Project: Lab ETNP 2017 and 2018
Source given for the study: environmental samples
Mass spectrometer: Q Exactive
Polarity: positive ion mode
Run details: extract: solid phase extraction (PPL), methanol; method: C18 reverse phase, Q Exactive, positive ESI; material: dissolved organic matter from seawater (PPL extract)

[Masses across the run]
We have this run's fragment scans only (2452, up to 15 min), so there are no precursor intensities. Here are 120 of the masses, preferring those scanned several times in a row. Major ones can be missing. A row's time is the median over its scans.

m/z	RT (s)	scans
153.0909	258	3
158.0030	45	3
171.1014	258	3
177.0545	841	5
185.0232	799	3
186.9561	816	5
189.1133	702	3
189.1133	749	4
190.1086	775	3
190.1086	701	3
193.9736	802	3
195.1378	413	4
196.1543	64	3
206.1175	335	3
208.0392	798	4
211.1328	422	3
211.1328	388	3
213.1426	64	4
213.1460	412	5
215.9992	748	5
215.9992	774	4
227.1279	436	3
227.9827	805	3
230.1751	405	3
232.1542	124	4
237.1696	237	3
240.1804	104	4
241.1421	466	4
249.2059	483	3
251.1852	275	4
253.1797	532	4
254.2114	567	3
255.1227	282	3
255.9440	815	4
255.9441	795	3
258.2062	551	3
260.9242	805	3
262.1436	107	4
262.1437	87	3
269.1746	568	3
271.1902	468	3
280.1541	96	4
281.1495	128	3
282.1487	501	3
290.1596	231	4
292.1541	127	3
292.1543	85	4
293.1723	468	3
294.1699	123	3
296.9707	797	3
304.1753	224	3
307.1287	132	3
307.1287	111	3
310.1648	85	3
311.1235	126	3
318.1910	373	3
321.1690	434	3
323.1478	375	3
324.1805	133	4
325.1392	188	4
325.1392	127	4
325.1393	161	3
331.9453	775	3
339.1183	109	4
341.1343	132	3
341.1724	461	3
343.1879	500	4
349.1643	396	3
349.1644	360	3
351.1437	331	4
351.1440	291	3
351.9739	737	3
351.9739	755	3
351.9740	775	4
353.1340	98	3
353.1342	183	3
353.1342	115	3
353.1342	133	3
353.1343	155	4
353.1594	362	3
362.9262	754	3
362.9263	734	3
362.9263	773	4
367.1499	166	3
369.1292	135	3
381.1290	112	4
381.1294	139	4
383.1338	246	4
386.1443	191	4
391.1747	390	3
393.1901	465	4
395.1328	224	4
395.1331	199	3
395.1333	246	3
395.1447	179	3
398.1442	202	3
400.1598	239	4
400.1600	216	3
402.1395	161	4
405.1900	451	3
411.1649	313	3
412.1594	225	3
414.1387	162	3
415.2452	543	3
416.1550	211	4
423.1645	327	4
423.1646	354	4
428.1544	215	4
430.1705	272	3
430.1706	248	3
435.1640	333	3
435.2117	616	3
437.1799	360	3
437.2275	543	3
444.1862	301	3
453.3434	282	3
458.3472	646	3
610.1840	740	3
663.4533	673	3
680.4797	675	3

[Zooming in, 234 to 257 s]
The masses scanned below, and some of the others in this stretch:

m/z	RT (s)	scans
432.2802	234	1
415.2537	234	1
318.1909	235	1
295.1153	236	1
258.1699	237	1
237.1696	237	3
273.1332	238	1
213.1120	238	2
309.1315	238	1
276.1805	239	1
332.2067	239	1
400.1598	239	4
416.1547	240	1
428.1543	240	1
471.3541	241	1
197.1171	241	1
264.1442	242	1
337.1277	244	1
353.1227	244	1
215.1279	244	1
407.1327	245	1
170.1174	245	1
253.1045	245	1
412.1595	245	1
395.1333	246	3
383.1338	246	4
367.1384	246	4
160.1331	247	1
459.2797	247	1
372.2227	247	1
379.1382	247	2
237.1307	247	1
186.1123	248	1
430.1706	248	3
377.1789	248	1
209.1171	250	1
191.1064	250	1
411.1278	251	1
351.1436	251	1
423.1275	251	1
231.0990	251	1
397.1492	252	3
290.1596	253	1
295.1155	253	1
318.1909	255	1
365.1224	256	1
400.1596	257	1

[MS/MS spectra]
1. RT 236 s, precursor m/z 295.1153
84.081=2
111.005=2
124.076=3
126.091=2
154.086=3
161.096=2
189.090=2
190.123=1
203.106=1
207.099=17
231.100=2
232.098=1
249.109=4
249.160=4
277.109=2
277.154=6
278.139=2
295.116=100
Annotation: C13H20NaO6+; most likely C13H20O6 as [M+Na]+. No structure assigned.

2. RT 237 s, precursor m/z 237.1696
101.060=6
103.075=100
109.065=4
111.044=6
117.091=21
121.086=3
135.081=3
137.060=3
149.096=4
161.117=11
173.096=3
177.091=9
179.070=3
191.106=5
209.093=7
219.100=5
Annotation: C11H25O5+; most likely C11H24O5 as [M+H]+. No structure assigned. (p = 0.96). Class: Organooxygen compounds.
Fragment ions:
101.060: C5H9O2+
103.075: C5H11O2+ (loss of C6H14O3)
109.065: C7H9O+
111.044: C6H7O2+
117.091: C6H13O2+ (loss of C5H12O3)
161.117: C8H17O3+ (loss of C3H8O2)

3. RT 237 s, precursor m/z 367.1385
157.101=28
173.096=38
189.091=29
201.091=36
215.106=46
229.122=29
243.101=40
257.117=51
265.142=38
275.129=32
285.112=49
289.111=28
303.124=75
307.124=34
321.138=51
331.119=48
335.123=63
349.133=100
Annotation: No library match. No confident formula. Precursor loses CH2O2 + H2O to 303.124. Fragments with one fitting formula: 157.101 C12H13+.

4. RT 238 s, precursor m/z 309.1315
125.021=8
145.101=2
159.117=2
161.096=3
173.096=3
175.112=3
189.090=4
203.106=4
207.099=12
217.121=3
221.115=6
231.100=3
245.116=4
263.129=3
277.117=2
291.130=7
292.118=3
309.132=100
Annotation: Ion formula probably C14H22NaO6+. Another ion of the same compound would help confirm this. (p = 0.77).
Fragment ions:
125.021: C4H6NaO3+ (loss of C10H16O3)
145.101: C11H13+
159.117: C12H15+
161.096: C11H13O+
173.096: C12H13O+
175.112: C12H15O+
189.090: C12H13O2+
203.106: C13H15O2+
207.099: C10H16NaO3+ (loss of C4H6O3)
217.121: C14H17O2+
221.115: C11H18NaO3+ (loss of C3H4O3)
231.100: C12H16NaO3+ (loss of C2H6O3)
245.116: C13H18NaO3+ (loss of CH2O2 + H2O)
309.132: C14H22NaO6+ precursor

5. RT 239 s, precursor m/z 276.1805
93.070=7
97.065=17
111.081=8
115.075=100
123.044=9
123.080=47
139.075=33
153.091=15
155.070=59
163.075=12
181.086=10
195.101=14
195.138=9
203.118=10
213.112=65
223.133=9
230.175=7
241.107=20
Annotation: C13H26NO5+; most likely C13H22O5 as [M+NH4]+. No structure assigned. (p = 0.83).
Fragment ions:
93.070: C7H9+
97.065: C6H9O+ (loss of C7H17NO4)
111.081: C7H11O+ (loss of C6H15NO4)
115.075: C6H11O2+ (loss of C7H15NO3)
123.044: C7H7O2+
123.080: C8H11O+
139.075: C8H11O2+
163.075: C10H11O2+
181.086: C10H13O3+
195.101: C11H15O3+
195.138: C12H19O2+
213.112: C11H17O4+
223.133: C13H19O3+ (loss of 2 H2O + NH3)
230.175: C12H24NO3+ (loss of CH2O2)

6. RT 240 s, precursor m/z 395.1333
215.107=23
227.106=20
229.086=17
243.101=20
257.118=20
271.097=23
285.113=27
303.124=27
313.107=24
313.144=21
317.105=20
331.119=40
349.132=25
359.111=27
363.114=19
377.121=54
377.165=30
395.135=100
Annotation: C19H23O9+; most likely C19H22O9 as [M+H]+. No structure assigned.

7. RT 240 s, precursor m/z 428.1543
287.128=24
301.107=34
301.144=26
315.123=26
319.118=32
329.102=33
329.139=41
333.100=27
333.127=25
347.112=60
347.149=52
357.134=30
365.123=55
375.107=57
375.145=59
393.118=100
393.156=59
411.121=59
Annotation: C19H26NO10+; most likely C19H22O10 as [M+NH4]+. No structure assigned. (p = 0.87).
Fragment ions:
287.128: C17H19O4+ (loss of C2H7NO6)
301.107: C17H17O5+
301.144: C18H21O4+ (loss of CH5NO6)
315.123: C18H19O5+
319.118: C17H19O6+ (loss of C2H7NO4)
329.102: C18H17O6+
347.112: C18H19O7+
365.123: C18H21O8+ (loss of CH5NO2)
375.107: C19H19O8+ (loss of 2 H2O + NH3)
393.118: C19H21O9+ (loss of H2O + NH3)

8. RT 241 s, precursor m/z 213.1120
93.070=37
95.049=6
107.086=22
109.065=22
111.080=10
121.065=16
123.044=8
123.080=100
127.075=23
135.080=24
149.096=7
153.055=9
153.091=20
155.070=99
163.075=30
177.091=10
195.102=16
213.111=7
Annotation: The ion is C11H17O4+. (p = 1.00).
Fragment ions:
93.070: C7H9+ (loss of C4H8O4)
95.049: C6H7O+ (loss of C5H10O3)
107.086: C8H11+ (loss of C3H6O4)
109.065: C7H9O+ (loss of C4H8O3)
111.080: C7H11O+ (loss of C4H6O3)
121.065: C8H9O+ (loss of C3H8O3)
123.044: C7H7O2+ (loss of C4H10O2)
123.080: C8H11O+ (loss of C3H6O3)
127.075: C7H11O2+ (loss of C4H6O2)
135.080: C9H11O+ (loss of C2H6O3)
149.096: C10H13O+ (loss of CH2O2 + H2O)
153.055: C8H9O3+ (loss of C3H8O)
153.091: C9H13O2+ (loss of C2H4O2)
155.070: C8H11O3+ (loss of C3H6O)
163.075: C10H11O2+
177.091: C11H13O2+ (loss of 2 H2O)
195.102: C11H15O3+ (loss of H2O)
213.111: C11H17O4+ precursor

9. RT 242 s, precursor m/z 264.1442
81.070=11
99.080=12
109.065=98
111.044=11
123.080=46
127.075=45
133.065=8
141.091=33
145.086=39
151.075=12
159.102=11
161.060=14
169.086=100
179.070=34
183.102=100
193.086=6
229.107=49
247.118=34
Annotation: The ion is C11H22NO6+. (p = 0.99).
Fragment ions:
81.070: C6H9+ (loss of C5H13NO6)
99.080: C6H11O+ (loss of C5H11NO5)
109.065: C7H9O+
111.044: C6H7O2+
123.080: C8H11O+
127.075: C7H11O2+ (loss of C4H11NO4)
133.065: C9H9O+
141.091: C8H13O2+ (loss of C3H9NO4)
145.086: C7H13O3+ (loss of C4H9NO3)
151.075: C9H11O2+
159.102: C8H15O3+ (loss of C3H7NO3)
161.060: C10H9O2+
169.086: C9H13O3+
179.070: C10H11O3+
183.102: C10H15O3+
193.086: C11H13O3+
229.107: C11H17O5+ (loss of H2O + NH3)
247.118: C11H19O6+ (loss of NH3)

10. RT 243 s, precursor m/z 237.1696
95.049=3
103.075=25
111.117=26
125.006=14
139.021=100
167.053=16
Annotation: The ion is C11H25O5+. This scan alone may not settle the call. Much of the strong signal is not assigned to this ion.

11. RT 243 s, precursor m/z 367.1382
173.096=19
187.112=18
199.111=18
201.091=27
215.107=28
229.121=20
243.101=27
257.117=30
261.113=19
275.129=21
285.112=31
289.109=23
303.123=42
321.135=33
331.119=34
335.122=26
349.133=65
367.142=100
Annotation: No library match. No confident formula. Precursor loses CH2O2 + H2O to 303.123.

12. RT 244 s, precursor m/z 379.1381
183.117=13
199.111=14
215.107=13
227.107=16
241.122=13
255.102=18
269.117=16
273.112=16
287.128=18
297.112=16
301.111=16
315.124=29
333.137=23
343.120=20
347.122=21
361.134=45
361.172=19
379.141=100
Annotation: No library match. No confident formula.

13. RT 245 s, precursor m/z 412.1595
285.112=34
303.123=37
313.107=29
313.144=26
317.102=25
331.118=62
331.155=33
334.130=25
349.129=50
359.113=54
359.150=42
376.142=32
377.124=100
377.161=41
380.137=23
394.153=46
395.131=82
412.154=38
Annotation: Appears at about the same time as scan 6, and the two masses fit one molecule, C19H22O9, as [M+H]+ there and [M+NH4]+ here. The ion is then C19H26NO9+.
Fragment ions:
285.112: C17H17O4+
303.123: C17H19O5+ (loss of C2H7NO4)
313.107: C18H17O5+
317.102: C17H17O6+
331.118: C18H19O6+
349.129: C18H21O7+ (loss of CH5NO2)
359.113: C19H19O7+ (loss of 2 H2O + NH3)
377.124: C19H21O8+ (loss of H2O + NH3)

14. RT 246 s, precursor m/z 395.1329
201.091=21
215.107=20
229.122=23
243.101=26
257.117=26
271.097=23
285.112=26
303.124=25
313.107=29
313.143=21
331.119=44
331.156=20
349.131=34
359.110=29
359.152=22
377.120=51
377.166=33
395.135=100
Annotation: C19H23O9+; most likely C19H22O9 as [M+H]+. No structure assigned. (p = 0.94).
Fragment ions:
201.091: C13H13O2+ (loss of C6H10O7)
215.107: C14H15O2+ (loss of C5H8O7)
229.122: C15H17O2+ (loss of C4H6O7)
243.101: C15H15O3+ (loss of C4H8O6)
257.117: C16H17O3+ (loss of C3H6O6)
271.097: C16H15O4+ (loss of C3H8O5)
285.112: C17H17O4+ (loss of C2H6O5)
303.124: C17H19O5+ (loss of C2H4O4)
313.107: C18H17O5+
395.135: C19H23O9+ precursor

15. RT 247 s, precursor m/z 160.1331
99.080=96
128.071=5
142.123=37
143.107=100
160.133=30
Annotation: The ion is C8H18NO2+. (p = 1.00).
Fragment ions:
99.080: C6H11O+ (loss of C2H7NO)
142.123: C8H16NO+ (loss of H2O)
143.107: C8H15O2+ (loss of NH3)
160.133: C8H18NO2+ precursor

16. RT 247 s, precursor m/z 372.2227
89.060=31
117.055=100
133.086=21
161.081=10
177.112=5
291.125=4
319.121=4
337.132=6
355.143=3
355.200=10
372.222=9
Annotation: [M+NH4]+ of C15H30O9, probably COC(=O)COCCOCCOCCOCCOCCOCCO. (p = 0.72). Class: Carboxylic acids and derivatives.
Fragment ions:
89.060: C4H9O2+ (piece *CCOCCO)
117.055: C5H9O3+
133.086: C6H13O3+ (piece *CCOCCOCCO)
161.081: C7H13O4+
177.112: C8H17O4+ (piece *CCOCCOCCOCCO)
372.222: C15H34NO9+ precursor
Chance of each structure for C15H30O9 [M+NH4]+:
COC(=O)COCCOCCOCCOCCOCCOCCO (72%)
O=C(O)CCOCCOCCOCCOCCOCCOCCO (5%)
none of these (23%)

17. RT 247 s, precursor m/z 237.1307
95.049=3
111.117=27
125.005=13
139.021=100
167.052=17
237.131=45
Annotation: The ion is C14H21OS+. (p = 1.00).
Fragment ions:
111.117: C8H15+ (loss of C6H6OS)
125.005: C6H5OS+ (loss of C8H16)
139.021: C7H7OS+ (loss of C7H14)
167.052: C9H11OS+ (loss of C5H10)
237.131: C14H21OS+ precursor

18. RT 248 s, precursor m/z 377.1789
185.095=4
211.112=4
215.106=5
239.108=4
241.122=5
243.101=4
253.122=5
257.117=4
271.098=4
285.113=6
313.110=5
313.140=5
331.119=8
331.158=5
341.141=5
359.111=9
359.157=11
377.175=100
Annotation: Elutes with scan 16, and the two masses fit one molecule, C15H30O9, as [M+NH4]+ there and [M+Na]+ here. From this scan alone: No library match. No confident formula.

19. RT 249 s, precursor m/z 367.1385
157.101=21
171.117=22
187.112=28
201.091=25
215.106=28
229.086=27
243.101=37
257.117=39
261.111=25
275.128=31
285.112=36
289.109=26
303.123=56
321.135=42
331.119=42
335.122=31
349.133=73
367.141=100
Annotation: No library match. No confident formula. Precursor loses CH2O2 + H2O to 303.123. Fragments with one fitting formula: 171.117 C13H15+, 157.101 C12H13+.

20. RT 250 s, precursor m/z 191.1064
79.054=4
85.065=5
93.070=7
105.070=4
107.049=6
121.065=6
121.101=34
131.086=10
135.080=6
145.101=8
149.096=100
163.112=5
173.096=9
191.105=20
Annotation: The ion is C12H15O2+. Possibly formed in the source. (p = 1.00).
Fragment ions:
85.065: C5H9O+ (loss of C7H6O)
93.070: C7H9+ (loss of C5H6O2)
105.070: C8H9+ (loss of C4H6O2)
107.049: C7H7O+ (loss of C5H8O)
121.065: C8H9O+ (loss of C4H6O)
121.101: C9H13+ (loss of C3H2O2)
131.086: C10H11+ (loss of C2H4O2)
135.080: C9H11O+ (loss of C3H4O)
145.101: C11H13+ (loss of CH2O2)
149.096: C10H13O+ (loss of C2H2O)
163.112: C11H15O+ (loss of CO)
173.096: C12H13O+ (loss of H2O)
191.105: C12H15O2+ precursor

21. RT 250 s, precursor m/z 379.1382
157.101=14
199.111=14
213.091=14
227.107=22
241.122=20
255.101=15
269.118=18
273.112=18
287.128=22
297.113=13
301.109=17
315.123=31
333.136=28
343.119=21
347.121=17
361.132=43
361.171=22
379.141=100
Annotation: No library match. No confident formula. Precursor loses CH2O2 + H2O to 315.123. Fragments with one fitting formula: 157.101 C12H13+.

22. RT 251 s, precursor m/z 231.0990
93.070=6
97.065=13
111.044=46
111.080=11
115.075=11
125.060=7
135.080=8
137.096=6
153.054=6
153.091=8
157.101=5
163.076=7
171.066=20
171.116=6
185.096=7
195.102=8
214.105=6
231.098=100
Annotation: The ion is C12H16NaO3+. Another ion of the same compound would help confirm this. (p = 0.92).
Fragment ions:
93.070: C7H9+ (loss of C5H7NaO3)
97.065: C6H9O+ (loss of C6H7NaO2)
111.044: C6H7O2+ (loss of C6H9NaO)
111.080: C7H11O+ (loss of C5H5NaO2)
115.075: C6H11O2+ (loss of C6H5NaO)
125.060: C7H9O2+ (loss of C5H7NaO)
135.080: C9H11O+ (loss of C3H5NaO2)
137.096: C9H13O+ (loss of C3H3NaO2)
153.054: C8H9O3+ (loss of C4H7Na)
153.091: C9H13O2+ (loss of C3H3NaO)
157.101: C12H13+
163.076: C10H11O2+ (loss of C2H5NaO)
195.102: C11H15O3+ (loss of CHNa)
231.098: C12H16NaO3+ precursor

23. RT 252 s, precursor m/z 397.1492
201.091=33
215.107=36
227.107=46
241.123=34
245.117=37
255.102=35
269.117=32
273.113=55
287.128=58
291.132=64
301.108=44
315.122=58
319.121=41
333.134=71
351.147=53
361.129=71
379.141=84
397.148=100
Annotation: C19H25O9+; most likely C19H24O9 as [M+H]+. No structure assigned. (p = 0.95).
Fragment ions:
201.091: C13H13O2+ (loss of C6H12O7)
215.107: C14H15O2+ (loss of C5H10O7)
227.107: C15H15O2+ (loss of C4H10O7)
241.123: C16H17O2+ (loss of C3H8O7)
245.117: C15H17O3+ (loss of C4H8O6)
255.102: C16H15O3+
269.117: C17H17O3+
273.113: C16H17O4+ (loss of C3H8O5)
287.128: C17H19O4+ (loss of C2H6O5)
301.108: C17H17O5+
315.122: C18H19O5+
397.148: C19H25O9+ precursor

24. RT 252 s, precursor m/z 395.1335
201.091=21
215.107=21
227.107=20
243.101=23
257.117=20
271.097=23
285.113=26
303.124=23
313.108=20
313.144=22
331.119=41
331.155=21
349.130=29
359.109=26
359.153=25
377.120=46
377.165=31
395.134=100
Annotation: C19H23O9+; most likely C19H22O9 as [M+H]+. No structure assigned.

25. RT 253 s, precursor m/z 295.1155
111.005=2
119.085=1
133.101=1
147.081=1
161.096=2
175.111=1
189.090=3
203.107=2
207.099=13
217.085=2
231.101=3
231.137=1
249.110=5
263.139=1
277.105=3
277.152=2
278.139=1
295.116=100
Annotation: Ion formula probably C13H20NaO6+. (p = 0.75).
Fragment ions:
111.005: C3H4NaO3+ (loss of C10H16O3)
119.085: C9H11+ (loss of C4H9NaO6)
133.101: C10H13+ (loss of C3H7NaO6)
147.081: C10H11O+
161.096: C11H13O+
175.111: C12H15O+
189.090: C12H13O2+
203.107: C13H15O2+
207.099: C10H16NaO3+ (loss of C3H4O3)
249.110: C12H18NaO4+ (loss of CH2O2)
277.105: C13H18NaO5+ (loss of H2O)
295.116: C13H20NaO6+ precursor

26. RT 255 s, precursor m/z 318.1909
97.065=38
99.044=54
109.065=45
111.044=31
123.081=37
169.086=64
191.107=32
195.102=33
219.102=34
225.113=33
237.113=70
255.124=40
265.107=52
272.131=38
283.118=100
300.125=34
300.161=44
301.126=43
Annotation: Ion formula probably C15H28NO6+. (p = 0.54).
Fragment ions:
97.065: C6H9O+
99.044: C5H7O2+
109.065: C7H9O+
111.044: C6H7O2+
123.081: C8H11O+ (loss of C7H17NO5)
169.086: C9H13O3+ (loss of C6H15NO3)
191.107: C12H15O2+
219.102: C13H15O3+
225.113: C12H17O4+
237.113: C13H17O4+
255.124: C13H19O5+

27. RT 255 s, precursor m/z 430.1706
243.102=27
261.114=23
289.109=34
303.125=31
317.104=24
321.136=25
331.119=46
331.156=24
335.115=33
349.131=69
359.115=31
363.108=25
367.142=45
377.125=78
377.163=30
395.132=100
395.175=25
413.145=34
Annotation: The ion is C19H28NO10+. This scan alone may not settle the call.

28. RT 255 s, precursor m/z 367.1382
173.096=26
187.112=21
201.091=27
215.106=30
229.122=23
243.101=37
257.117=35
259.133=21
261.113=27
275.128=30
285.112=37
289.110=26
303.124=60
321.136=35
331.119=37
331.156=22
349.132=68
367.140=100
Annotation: C18H23O8+; most likely C18H22O8 as [M+H]+. No structure assigned. (p = 0.86).
Fragment ions:
173.096: C12H13O+ (loss of C6H10O7)
187.112: C13H15O+ (loss of C5H8O7)
201.091: C13H13O2+ (loss of C5H10O6)
215.106: C14H15O2+ (loss of C4H8O6)
229.122: C15H17O2+ (loss of C3H6O6)
243.101: C15H15O3+ (loss of C3H8O5)
257.117: C16H17O3+ (loss of C2H6O5)
259.133: C16H19O3+ (loss of C2H4O5)
275.128: C16H19O4+ (loss of C2H4O4)
285.112: C17H17O4+
303.124: C17H19O5+ (loss of CH2O2 + H2O)
367.140: C18H23O8+ precursor

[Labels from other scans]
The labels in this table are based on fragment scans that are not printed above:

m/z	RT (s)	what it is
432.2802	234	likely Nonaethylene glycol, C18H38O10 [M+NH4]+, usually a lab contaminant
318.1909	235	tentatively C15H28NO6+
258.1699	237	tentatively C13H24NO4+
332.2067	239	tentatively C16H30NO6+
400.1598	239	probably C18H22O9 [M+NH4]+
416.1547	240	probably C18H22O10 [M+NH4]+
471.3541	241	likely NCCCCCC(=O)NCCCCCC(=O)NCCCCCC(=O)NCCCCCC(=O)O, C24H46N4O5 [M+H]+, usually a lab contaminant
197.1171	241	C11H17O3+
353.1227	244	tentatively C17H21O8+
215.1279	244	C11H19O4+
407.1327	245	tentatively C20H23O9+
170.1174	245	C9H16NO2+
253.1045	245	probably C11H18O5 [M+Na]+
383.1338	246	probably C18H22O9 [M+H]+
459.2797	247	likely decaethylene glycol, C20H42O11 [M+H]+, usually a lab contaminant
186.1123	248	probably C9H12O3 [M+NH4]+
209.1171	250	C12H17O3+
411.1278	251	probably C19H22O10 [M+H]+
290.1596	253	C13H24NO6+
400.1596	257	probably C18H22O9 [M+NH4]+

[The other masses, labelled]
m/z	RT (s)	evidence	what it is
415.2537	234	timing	probably [M+H]+ of the molecule that gives 432.2802 (likely Nonaethylene glycol), usually a lab contaminant
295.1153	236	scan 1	probably C13H20O6 [M+Na]+
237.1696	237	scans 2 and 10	probably C11H24O5 [M+H]+
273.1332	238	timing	probably [M+H]+ of the molecule that gives 295.1153 (C13H20O6)
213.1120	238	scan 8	C11H17O4+
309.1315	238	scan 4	tentatively C14H22NaO6+
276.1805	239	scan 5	probably C13H22O5 [M+NH4]+
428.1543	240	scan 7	probably C19H22O10 [M+NH4]+
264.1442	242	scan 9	C11H22NO6+
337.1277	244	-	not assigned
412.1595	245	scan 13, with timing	probably [M+NH4]+ of the molecule that gives 395.1333 (C19H22O9)
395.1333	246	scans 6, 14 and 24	probably C19H22O9 [M+H]+
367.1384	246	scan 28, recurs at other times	probably C18H22O8 [M+H]+ (perhaps background, or a peak's tail)
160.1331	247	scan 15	C8H18NO2+
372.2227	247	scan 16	likely COC(=O)COCCOCCOCCOCCOCCOCCO, C15H30O9 [M+NH4]+, usually a lab contaminant
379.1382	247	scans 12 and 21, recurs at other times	not assigned (perhaps background, or a peak's tail)
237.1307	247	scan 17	C14H21OS+
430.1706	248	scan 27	probably C19H28NO10+
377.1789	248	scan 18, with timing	probably [M+Na]+ of the molecule that gives 372.2227 (likely COC(=O)COCCOCCOCCOCCOCCOCCO), usually a lab contaminant
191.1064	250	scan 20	C12H15O2+
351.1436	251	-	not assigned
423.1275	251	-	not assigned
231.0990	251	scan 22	probably C12H16NaO3+
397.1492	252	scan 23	probably C19H24O9 [M+H]+
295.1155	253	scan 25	tentatively C13H20NaO6+
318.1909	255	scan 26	tentatively C15H28NO6+
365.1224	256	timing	probably [M+H-H2O]+ of the molecule that gives 400.1596 (C18H22O9)

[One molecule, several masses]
- At 234 s, 2 masses probably come from one molecule, likely Nonaethylene glycol (C18H38O10), usually a lab contaminant: 432.2802 [M+NH4]+ and 415.2537 [M+H]+.
- At 236 s, 2 masses probably come from one molecule, C13H20O6: 295.1153 [M+Na]+ and 273.1332 [M+H]+.
- At 246 s, 2 masses probably come from one molecule, C19H22O9: 395.1333 [M+H]+ and 412.1595 [M+NH4]+.
- At 247 s, 2 masses probably come from one molecule, likely COC(=O)COCCOCCOCCOCCOCCOCCO (C15H30O9), usually a lab contaminant: 372.2227 [M+NH4]+ and 377.1789 [M+Na]+.
- At 257 s, 2 masses probably come from one molecule, C18H22O9: 400.1596 [M+NH4]+ and 365.1224 [M+H-H2O]+.